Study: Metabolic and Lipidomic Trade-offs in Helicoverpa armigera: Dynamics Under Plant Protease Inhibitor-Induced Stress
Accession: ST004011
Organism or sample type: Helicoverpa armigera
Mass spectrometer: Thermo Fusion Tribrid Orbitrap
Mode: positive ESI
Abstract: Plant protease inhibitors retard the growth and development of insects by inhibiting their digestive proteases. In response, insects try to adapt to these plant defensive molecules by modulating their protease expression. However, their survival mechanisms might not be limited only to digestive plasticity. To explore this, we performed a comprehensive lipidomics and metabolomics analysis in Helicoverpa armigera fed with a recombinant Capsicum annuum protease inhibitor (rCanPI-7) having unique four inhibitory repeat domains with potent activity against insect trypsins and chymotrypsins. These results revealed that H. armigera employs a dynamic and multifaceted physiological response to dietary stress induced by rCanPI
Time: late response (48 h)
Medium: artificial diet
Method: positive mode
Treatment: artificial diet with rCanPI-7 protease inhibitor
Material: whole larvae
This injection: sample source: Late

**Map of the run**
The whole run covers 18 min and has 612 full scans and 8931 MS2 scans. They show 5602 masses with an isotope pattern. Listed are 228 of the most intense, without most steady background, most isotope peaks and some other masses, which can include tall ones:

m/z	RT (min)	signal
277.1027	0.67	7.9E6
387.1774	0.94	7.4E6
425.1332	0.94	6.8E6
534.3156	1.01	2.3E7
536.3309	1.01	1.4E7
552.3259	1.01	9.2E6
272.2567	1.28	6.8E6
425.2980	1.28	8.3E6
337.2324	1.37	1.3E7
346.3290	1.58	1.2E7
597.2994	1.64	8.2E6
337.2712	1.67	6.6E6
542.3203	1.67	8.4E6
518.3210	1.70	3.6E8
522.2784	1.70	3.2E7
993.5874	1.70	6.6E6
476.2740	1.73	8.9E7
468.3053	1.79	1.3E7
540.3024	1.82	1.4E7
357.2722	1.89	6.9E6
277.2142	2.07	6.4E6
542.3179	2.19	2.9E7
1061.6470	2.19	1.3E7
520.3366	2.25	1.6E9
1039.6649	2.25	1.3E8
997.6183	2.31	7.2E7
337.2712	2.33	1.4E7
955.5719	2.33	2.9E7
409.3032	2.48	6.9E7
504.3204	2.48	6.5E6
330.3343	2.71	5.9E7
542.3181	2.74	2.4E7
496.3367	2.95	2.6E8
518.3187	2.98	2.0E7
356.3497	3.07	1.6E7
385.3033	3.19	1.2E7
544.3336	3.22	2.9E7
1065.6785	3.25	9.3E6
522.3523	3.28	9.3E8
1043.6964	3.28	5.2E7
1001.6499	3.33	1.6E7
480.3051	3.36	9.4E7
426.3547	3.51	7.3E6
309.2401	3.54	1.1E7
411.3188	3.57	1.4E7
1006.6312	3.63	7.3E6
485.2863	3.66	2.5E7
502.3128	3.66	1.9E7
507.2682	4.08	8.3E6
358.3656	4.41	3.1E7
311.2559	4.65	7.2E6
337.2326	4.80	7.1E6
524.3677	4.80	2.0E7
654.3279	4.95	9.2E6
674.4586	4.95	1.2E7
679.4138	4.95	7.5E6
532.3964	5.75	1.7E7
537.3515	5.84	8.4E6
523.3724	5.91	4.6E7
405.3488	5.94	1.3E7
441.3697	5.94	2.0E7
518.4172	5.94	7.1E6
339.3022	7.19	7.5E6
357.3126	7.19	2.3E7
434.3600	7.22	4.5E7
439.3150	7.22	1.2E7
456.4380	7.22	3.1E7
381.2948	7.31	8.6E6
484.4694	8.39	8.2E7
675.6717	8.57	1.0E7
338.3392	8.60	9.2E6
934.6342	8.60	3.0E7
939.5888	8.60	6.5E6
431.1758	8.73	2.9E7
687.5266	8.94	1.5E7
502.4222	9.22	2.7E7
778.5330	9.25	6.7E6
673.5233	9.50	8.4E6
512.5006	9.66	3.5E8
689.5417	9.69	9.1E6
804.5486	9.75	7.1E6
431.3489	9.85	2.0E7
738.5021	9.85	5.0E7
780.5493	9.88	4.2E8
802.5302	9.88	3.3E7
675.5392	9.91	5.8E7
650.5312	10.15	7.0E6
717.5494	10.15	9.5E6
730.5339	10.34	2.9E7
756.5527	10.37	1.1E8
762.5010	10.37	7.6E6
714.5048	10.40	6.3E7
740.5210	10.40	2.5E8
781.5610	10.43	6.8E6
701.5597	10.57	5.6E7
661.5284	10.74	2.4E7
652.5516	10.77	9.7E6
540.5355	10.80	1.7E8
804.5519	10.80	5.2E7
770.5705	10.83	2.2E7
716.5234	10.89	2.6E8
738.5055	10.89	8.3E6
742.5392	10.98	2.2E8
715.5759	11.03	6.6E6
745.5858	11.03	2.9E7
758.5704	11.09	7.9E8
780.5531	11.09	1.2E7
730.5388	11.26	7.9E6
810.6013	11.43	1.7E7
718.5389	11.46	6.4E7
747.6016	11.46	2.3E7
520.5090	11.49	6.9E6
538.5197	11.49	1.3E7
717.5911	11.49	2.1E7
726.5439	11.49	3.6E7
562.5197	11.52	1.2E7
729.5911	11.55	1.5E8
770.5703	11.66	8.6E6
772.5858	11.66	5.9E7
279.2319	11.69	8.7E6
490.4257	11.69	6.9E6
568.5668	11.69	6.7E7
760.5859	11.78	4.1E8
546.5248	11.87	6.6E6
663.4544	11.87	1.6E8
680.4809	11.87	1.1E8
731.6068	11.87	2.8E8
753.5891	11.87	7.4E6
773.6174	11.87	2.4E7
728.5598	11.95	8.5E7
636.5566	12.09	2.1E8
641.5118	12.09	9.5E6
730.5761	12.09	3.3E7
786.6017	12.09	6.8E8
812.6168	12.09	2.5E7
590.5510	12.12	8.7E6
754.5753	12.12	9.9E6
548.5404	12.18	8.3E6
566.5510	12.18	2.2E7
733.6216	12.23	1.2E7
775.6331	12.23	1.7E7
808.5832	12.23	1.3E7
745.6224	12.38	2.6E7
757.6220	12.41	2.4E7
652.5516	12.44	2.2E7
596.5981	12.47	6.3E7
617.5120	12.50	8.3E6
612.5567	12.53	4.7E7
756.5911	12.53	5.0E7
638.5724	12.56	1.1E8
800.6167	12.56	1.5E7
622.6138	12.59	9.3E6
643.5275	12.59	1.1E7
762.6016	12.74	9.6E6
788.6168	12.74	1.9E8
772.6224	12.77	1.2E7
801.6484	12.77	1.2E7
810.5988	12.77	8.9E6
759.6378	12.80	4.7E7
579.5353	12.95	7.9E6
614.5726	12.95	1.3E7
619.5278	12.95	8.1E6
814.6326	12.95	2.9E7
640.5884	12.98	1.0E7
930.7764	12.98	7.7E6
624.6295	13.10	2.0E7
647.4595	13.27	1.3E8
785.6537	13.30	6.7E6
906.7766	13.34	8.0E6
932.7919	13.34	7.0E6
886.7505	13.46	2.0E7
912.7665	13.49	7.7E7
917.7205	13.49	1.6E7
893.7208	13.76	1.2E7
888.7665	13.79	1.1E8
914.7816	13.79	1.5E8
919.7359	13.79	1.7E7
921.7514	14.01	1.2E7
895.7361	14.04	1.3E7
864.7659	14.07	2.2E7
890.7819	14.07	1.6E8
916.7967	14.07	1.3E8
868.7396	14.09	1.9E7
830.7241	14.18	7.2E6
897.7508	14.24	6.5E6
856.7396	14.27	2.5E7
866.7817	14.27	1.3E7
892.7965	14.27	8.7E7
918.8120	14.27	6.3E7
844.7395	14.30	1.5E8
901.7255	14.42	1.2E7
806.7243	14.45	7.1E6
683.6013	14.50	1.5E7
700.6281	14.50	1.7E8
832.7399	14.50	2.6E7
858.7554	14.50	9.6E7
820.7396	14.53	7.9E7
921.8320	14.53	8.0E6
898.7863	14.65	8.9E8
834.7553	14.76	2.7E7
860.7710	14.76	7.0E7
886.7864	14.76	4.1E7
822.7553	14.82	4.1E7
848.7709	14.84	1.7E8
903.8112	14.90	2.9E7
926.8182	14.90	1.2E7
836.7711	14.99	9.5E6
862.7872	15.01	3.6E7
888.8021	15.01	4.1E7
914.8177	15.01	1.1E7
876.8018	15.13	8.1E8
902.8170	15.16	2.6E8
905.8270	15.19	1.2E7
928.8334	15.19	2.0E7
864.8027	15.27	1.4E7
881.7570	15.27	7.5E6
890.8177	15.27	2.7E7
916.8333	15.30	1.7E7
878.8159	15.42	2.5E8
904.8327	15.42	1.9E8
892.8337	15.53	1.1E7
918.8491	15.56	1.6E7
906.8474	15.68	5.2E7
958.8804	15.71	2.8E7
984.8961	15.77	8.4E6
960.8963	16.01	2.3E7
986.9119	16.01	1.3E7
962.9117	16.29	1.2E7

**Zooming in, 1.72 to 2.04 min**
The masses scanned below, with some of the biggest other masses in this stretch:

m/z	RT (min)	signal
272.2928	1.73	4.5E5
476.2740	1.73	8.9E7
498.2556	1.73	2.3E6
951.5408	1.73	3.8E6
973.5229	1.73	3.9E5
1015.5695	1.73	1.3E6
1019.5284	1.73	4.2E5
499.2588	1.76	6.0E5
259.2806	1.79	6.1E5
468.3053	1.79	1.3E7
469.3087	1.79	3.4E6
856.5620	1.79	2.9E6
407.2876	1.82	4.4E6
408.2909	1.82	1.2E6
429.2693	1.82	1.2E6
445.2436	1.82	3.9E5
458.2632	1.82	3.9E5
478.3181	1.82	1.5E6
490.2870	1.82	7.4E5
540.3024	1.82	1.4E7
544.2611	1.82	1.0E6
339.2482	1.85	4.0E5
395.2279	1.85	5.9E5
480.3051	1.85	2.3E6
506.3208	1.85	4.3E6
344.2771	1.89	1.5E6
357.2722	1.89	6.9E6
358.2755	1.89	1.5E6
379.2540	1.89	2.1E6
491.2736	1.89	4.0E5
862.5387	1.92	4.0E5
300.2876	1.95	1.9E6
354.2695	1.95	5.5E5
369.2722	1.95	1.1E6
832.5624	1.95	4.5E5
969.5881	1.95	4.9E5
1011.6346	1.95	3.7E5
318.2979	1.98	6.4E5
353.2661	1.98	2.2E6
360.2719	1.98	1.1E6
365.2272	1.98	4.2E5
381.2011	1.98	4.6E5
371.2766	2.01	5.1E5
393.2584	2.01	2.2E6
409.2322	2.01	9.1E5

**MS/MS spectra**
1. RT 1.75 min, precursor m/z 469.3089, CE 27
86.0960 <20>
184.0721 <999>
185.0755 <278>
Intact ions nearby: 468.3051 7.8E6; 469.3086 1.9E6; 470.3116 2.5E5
The ion is C22H47NO7P+. Likely class: Glycerophospholipids. What was isolated is the M+1 isotope of that ion.

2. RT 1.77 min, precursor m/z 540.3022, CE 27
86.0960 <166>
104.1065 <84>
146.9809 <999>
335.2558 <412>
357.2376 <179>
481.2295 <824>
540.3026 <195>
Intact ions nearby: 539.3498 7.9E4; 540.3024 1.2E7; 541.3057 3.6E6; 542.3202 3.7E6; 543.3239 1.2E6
Tentatively the lipid LPC 18:3 (C26H48NO7P, [M+Na]+).
Assigned peaks:
540.3026 precursor
481.2295 C23H39NaO7P+ (C3H9N lost)
146.9809 C2H5NaO4P+
104.1065 C5H14NO+
86.0960 C5H12N+

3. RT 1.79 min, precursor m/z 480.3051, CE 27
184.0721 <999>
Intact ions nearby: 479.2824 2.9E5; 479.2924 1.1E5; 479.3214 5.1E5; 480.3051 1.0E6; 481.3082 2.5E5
Tentatively the lipid LPC 15:1 (C23H46NO7P, [M+H]+). This spectrum alone may not be enough to confirm it.
Assigned peaks:
184.0721 C5H15NO4P+

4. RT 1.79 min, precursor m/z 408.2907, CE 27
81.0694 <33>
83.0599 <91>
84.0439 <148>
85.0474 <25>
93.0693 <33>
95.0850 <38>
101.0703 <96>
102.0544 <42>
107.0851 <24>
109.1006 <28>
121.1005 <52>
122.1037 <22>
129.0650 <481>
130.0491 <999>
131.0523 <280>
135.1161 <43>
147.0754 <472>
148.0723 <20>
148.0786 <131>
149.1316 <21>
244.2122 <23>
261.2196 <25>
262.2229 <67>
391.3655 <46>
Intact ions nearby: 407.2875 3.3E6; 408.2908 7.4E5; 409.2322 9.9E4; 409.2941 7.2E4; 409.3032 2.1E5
Likely the lipid FA 18:3 amide of glutamine (C23H38N2O4, [M+H]+). What was isolated is the M+1 isotope of that ion.

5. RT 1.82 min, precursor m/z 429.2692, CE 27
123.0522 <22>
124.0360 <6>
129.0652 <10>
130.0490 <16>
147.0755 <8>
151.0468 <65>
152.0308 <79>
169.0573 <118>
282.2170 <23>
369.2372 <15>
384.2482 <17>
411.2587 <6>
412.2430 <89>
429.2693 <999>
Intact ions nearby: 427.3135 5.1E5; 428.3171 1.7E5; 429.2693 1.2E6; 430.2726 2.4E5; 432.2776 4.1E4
Likely the lipid FA 18:3 amide of glutamine (C23H38N2O4, [M+Na]+). This ion alone may not settle the call.
Assigned peaks:
429.2693 precursor
412.2430 C23H35NNaO4+ (NH3 lost)
411.2587 C23H36N2NaO3+ (H2O lost)
384.2482 C22H35NNaO3+ (CH3NO lost)
369.2372 C22H34NaO3+ (CH4N2O lost)
282.2170 C18H29NNa+ (C5H9NO4 lost)
169.0573 C5H10N2NaO3+
152.0308 C5H7NNaO3+
151.0468 C5H8N2NaO2+
147.0755 C5H11N2O3+
130.0490 C5H8NO3+
124.0360 C4H7NNaO2+
123.0522 C4H8N2NaO+

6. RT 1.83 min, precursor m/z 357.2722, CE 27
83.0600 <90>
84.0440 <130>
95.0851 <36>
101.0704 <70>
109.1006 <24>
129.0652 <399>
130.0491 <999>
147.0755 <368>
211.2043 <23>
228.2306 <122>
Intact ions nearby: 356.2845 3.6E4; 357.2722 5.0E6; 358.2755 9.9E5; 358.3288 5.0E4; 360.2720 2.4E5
[M+H]+, C19H36N2O4, CCCCCCCCCCCCCC(=O)NC(CCC(N)=O)C(=O)O, Gln-C14:0 [level 2] The spectrum does not place double bonds or branches.
Assigned peaks:
228.2306 C14H30NO+ (C5H7NO3 lost)
211.2043 C14H27O+ (C5H10N2O3 lost)
147.0755 C5H11N2O3+
130.0491 C5H8NO3+
129.0652 C5H9N2O2+
109.1006 C8H13+
101.0704 C4H9N2O+
95.0851 C7H11+
84.0440 C4H6NO+
83.0600 C4H7N2+

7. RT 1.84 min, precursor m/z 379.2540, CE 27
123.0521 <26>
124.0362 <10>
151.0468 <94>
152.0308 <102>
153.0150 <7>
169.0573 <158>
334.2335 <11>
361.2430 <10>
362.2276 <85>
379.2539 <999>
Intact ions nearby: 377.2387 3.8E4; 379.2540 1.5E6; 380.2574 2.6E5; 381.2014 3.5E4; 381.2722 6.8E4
Comes out with scan 6, and together they fit one molecule, C19H36N2O4, as [M+H]+ there and [M+Na]+ here. [M+Na]+ of C19H36N2O4; a weak lead is Gln-C14:0, CCCCCCCCCCCCCC(=O)NC(CCC(N)=O)C(=O)O or something close to it.
Ranked candidates for C19H36N2O4 [M+Na]+:
Gln-C14:0, CCCCCCCCCCCCCC(=O)NC(CCC(N)=O)C(=O)O (0.18)
something else (0.82)
Assigned peaks:
379.2539 precursor
362.2276 C19H33NNaO4+ (NH3 lost)
361.2430 C19H34N2NaO3+ (H2O lost)
334.2335 C18H33NNaO3+ (CH3NO lost)
169.0573 C5H10N2NaO3+
153.0150 C5H6NaO4+
152.0308 C5H7NNaO3+
151.0468 C5H8N2NaO2+
124.0362 C4H7NNaO2+
123.0521 C4H8N2NaO+

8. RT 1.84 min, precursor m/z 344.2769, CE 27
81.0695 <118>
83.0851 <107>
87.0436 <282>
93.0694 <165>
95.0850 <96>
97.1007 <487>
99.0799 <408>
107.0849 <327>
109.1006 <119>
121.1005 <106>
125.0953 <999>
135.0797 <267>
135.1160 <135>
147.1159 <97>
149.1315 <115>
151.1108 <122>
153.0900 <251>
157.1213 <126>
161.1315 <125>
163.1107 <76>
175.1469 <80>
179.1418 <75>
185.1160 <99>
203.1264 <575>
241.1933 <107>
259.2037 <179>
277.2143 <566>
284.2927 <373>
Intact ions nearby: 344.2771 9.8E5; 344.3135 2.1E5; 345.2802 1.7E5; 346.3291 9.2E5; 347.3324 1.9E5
Candidate ion formulas, none certain: C19H38NO4+, score 0.52. Assuming C19H38NO4+: peaks explained: 277.2143 C18H29O2+, 259.2037 C18H27O+, 241.1933 C18H25+, 203.1264 C10H19O4+, 185.1160 C10H17O3+, 179.1418 C12H19O+, 175.1469 C13H19+, 163.1107 C11H15O+, 161.1315 C12H17+, 157.1213 C9H17O2+, 153.0900 C9H13O2+, 151.1108 C10H15O+, 149.1315 C11H17+, 147.1159 C11H15+, 135.1160 C10H15+, 135.0797 C9H11O+, 125.0953 C8H13O+, 121.1005 C9H13+, 109.1006 C8H13+, 107.0849 C8H11+, 99.0799 C6H11O+, 97.1007 C7H13+, 95.0850 C7H11+, 93.0694 C7H9+, 87.0436 C4H7O2+, 83.0851 C6H11+, 81.0695 C6H9+.

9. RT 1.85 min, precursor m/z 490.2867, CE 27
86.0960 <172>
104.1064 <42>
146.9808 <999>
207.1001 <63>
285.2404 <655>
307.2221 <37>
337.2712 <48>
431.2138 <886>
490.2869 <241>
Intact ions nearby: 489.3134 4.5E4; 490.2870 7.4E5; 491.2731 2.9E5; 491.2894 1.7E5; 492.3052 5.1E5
[M+Na]+ of LPC 14:0, C22H46NO7P.
Assigned peaks:
490.2869 precursor
431.2138 C19H37NaO7P+ (C3H9N lost)
285.2404 C17H33O3+
207.1001 C12H15O3+
146.9808 C2H5NaO4P+
104.1064 C5H14NO+
86.0960 C5H12N+

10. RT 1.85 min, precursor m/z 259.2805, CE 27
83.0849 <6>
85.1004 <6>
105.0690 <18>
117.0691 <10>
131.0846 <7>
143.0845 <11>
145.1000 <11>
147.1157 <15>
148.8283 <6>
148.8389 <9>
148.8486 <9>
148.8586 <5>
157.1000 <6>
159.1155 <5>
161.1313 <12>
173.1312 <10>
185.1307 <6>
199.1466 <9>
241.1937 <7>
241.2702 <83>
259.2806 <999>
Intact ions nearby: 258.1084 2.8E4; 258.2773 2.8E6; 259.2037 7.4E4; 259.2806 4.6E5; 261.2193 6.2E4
Mass differences fit H2O to 241.2702.

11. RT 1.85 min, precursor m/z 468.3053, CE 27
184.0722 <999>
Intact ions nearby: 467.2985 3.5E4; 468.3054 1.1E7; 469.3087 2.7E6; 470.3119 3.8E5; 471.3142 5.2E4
Comes out with scan 9, and together they fit one molecule, C22H46NO7P, as [M+Na]+ there and [M+H]+ here. The ion is then C22H47NO7P+.
Assigned peaks:
184.0722 C5H15NO4P+

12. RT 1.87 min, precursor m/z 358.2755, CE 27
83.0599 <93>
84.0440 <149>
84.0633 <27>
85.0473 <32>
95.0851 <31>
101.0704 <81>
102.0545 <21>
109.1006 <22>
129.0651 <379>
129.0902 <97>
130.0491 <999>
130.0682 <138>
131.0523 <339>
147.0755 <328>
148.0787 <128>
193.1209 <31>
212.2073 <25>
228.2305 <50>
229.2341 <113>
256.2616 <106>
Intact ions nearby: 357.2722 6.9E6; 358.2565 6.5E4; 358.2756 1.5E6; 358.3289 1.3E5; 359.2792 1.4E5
[M+H]+ of C19H36N2O4; a weak lead is Gln-C14:0, CCCCCCCCCCCCCC(=O)NC(CCC(N)=O)C(=O)O or something close to it. Likely class: Carboxylic acids and derivatives. What was isolated is the M+1 isotope of that ion.

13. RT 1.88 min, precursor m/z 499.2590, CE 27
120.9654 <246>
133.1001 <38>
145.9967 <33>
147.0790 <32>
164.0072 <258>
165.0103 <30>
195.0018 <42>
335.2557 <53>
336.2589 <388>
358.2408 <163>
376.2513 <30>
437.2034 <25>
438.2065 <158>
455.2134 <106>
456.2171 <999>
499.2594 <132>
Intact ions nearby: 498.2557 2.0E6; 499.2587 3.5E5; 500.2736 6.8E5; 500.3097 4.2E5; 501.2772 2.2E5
Ion formula probably C23H42NNaO7P+. What was isolated is the M+1 isotope of that ion.

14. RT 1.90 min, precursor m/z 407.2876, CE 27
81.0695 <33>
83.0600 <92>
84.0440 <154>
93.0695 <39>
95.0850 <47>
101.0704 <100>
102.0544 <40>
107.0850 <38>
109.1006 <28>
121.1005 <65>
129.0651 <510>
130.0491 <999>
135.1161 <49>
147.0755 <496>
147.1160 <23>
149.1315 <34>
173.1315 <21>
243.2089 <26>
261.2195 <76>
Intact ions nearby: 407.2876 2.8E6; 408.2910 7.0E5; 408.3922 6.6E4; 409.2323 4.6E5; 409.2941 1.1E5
Appears at about the same time as scan 5, and together they fit one molecule, C23H38N2O4, as [M+Na]+ there and [M+H]+ here. Lipid FA 18:3 amide of glutamine (C23H38N2O4, [M+H]+), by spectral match. Belongs to N-acyl amide.
Assigned peaks:
261.2195 C18H29O+ (C5H10N2O3 lost)
243.2089 C18H27+ (C5H12N2O4 lost)
173.1315 C13H17+
149.1315 C11H17+
147.1160 C11H15+
147.0755 C5H11N2O3+
135.1161 C10H15+
130.0491 C5H8NO3+
129.0651 C5H9N2O2+
121.1005 C9H13+
109.1006 C8H13+
107.0850 C8H11+
102.0544 C4H8NO2+
101.0704 C4H9N2O+
95.0850 C7H11+
93.0695 C7H9+
84.0440 C4H6NO+
83.0600 C4H7N2+
81.0695 C6H9+

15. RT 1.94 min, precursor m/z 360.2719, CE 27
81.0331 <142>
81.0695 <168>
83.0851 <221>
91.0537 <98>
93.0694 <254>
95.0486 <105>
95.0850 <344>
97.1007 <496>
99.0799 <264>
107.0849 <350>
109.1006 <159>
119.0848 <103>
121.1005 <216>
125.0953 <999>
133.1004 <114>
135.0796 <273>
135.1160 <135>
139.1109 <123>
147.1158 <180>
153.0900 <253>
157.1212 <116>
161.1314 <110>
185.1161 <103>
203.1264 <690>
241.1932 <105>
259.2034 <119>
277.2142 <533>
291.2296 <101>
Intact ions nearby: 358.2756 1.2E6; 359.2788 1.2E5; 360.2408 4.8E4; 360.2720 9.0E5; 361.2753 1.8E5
The ion is C19H38NO5+.
Assigned peaks:
277.2142 C18H29O2+
259.2034 C18H27O+
241.1932 C18H25+
203.1264 C10H19O4+ (C9H19NO lost)
185.1161 C10H17O3+ (C9H21NO2 lost)
161.1314 C12H17+
157.1212 C9H17O2+
153.0900 C9H13O2+
147.1158 C11H15+
139.1109 C9H15O+
135.1160 C10H15+
135.0796 C9H11O+
133.1004 C10H13+
125.0953 C8H13O+
121.1005 C9H13+
119.0848 C9H11+
109.1006 C8H13+
107.0849 C8H11+
99.0799 C6H11O+
97.1007 C7H13+
95.0850 C7H11+
95.0486 C6H7O+
93.0694 C7H9+
91.0537 C7H7+
83.0851 C6H11+
81.0695 C6H9+
81.0331 C5H5O+

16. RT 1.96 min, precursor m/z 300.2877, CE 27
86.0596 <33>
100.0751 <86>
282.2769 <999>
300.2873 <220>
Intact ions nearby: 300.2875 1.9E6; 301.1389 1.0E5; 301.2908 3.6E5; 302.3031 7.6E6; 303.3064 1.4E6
Tentatively the lipid SPB 18:1;O2 (C18H37NO2, [M+H]+).
Assigned peaks:
300.2873 precursor
282.2769 C18H36NO+ (H2O lost)
100.0751 C5H10NO+

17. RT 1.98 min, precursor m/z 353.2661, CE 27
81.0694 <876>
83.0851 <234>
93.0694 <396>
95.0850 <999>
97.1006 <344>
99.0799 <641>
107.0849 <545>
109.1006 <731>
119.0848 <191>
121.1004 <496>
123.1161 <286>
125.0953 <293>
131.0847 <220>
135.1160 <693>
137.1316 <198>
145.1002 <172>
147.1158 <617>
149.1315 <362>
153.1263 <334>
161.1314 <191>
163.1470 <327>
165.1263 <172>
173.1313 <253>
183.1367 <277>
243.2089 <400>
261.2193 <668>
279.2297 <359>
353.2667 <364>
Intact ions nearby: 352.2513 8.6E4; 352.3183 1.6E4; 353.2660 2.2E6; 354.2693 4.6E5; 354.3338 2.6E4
Tentatively the lipid MG 18:3 (C21H36O4, [M+H]+).
Assigned peaks:
353.2667 precursor
279.2297 C18H31O2+ (C3H6O2 lost)
261.2193 C18H29O+ (C3H8O3 lost)
243.2089 C18H27+
183.1367 C11H19O2+ (C10H18O2 lost)
173.1313 C13H17+
165.1263 C11H17O+ (C10H20O3 lost)
163.1470 C12H19+ (C9H18O4 lost)
161.1314 C12H17+ (C9H20O4 lost)
153.1263 C10H17O+
149.1315 C11H17+
147.1158 C11H15+
145.1002 C11H13+
137.1316 C10H17+
135.1160 C10H15+
131.0847 C10H11+
125.0953 C8H13O+
123.1161 C9H15+
121.1004 C9H13+
119.0848 C9H11+
109.1006 C8H13+
107.0849 C8H11+
99.0799 C6H11O+
97.1006 C7H13+
95.0850 C7H11+
93.0694 C7H9+
83.0851 C6H11+
81.0694 C6H9+

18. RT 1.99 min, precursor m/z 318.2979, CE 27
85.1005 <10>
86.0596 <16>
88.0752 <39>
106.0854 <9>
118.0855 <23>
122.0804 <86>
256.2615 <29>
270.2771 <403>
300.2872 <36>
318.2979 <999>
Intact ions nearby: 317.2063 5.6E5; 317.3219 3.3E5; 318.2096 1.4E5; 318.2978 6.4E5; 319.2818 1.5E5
The ion is C18H40NO3+.
Ranked candidates for C18H39NO3 [M+H]+:
N,N-bis(2-hydroxyethyl)tetradecan-1-amine oxide, CCCCCCCCCCCCCC[N+]([O-])(CCO)CCO (0.27)
something else (0.73)
Assigned peaks:
318.2979 precursor
300.2872 C18H38NO2+ (H2O lost)
270.2771 C17H36NO+ (CH4O2 lost)
256.2615 C16H34NO+ (C2H6O2 lost)
122.0804 C4H12NO3+ (C14H28 lost)
118.0855 C5H12NO2+
88.0752 C4H10NO+

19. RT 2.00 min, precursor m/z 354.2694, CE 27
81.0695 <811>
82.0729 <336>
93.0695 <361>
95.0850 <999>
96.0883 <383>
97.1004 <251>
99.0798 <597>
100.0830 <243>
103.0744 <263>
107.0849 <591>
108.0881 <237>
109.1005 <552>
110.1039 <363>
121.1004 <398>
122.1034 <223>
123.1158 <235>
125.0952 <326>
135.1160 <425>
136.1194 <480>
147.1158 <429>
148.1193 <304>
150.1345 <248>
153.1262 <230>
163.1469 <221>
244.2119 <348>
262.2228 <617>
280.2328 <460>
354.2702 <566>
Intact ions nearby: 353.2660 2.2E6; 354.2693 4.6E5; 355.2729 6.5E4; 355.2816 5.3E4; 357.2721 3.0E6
The ion is C21H37O4+. What was isolated is the M+1 isotope of that ion.

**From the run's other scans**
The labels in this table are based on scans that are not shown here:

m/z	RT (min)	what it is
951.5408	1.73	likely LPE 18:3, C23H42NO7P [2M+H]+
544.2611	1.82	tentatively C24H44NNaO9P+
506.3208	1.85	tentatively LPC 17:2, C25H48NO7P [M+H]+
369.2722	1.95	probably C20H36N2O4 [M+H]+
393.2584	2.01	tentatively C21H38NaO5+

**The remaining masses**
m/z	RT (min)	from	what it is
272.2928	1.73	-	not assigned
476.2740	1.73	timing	probably [M+H]+ of the molecule that gives 951.5408 (likely LPE 18:3)
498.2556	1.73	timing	probably [M+Na]+ of the molecule that gives 951.5408 (likely LPE 18:3)
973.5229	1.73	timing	probably [2M+Na]+ of the molecule that gives 951.5408 (likely LPE 18:3)
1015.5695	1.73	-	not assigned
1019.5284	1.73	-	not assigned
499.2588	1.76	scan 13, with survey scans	probably an isotope peak of 498.2556
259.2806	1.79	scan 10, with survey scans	probably an isotope peak of 258.2773
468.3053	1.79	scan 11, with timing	probably [M+H]+ of the molecule that gives 490.2870 (LPC 14:0)
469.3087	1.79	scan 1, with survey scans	probably an isotope peak of 468.3053
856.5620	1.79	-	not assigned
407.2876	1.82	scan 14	putatively FA 18:3 amide of glutamine, C23H38N2O4 [M+H]+
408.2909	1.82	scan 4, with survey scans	probably an isotope peak of 407.2876
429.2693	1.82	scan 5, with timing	probably [M+Na]+ of the molecule that gives 407.2876 (putatively FA 18:3 amide of glutamine)
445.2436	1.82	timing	probably [M+K]+ of the molecule that gives 407.2876 (putatively FA 18:3 amide of glutamine)
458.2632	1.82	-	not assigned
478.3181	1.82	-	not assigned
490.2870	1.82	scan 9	LPC 14:0, C22H46NO7P [M+Na]+
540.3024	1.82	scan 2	tentatively LPC 18:3, C26H48NO7P [M+Na]+
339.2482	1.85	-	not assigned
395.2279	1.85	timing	probably [M+K]+ of the molecule that gives 357.2722 (putatively Gln-C14:0 or an isomer)
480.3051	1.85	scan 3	tentatively LPC 15:1, C23H46NO7P [M+H]+
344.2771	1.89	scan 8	not assigned
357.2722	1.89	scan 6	putatively Gln-C14:0 or an isomer, C19H36N2O4 [M+H]+
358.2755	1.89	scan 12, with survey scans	probably an isotope peak of 357.2722
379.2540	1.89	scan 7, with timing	probably [M+Na]+ of the molecule that gives 357.2722 (putatively Gln-C14:0 or an isomer)
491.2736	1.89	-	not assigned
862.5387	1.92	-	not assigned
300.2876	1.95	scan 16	tentatively SPB 18:1;O2, C18H37NO2 [M+H]+
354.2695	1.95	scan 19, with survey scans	probably an isotope peak of 353.2661
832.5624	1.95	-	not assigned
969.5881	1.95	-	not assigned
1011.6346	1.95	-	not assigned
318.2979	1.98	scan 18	C18H40NO3+
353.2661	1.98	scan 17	tentatively MG 18:3, C21H36O4 [M+H]+
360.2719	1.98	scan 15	C19H38NO5+
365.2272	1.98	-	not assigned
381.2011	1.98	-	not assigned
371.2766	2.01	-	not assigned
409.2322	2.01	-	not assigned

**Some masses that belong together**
- At 1.73 min, 4 masses probably come from one molecule, likely LPE 18:3 (C23H42NO7P): 951.5408 [2M+H]+, 476.2740 [M+H]+, 498.2556 [M+Na]+ and 973.5229 [2M+Na]+.
- At 1.82 min, 3 masses probably come from one molecule, putatively FA 18:3 amide of glutamine (C23H38N2O4): 407.2876 [M+H]+, 429.2693 [M+Na]+ and 445.2436 [M+K]+.
- At 1.82 min, 2 masses probably come from one molecule, LPC 14:0 (C22H46NO7P): 490.2870 [M+Na]+ and 468.3053 [M+H]+.
- At 1.89 min, 3 masses probably come from one molecule, putatively Gln-C14:0 or an isomer (C19H36N2O4): 357.2722 [M+H]+, 379.2540 [M+Na]+ and 395.2279 [M+K]+.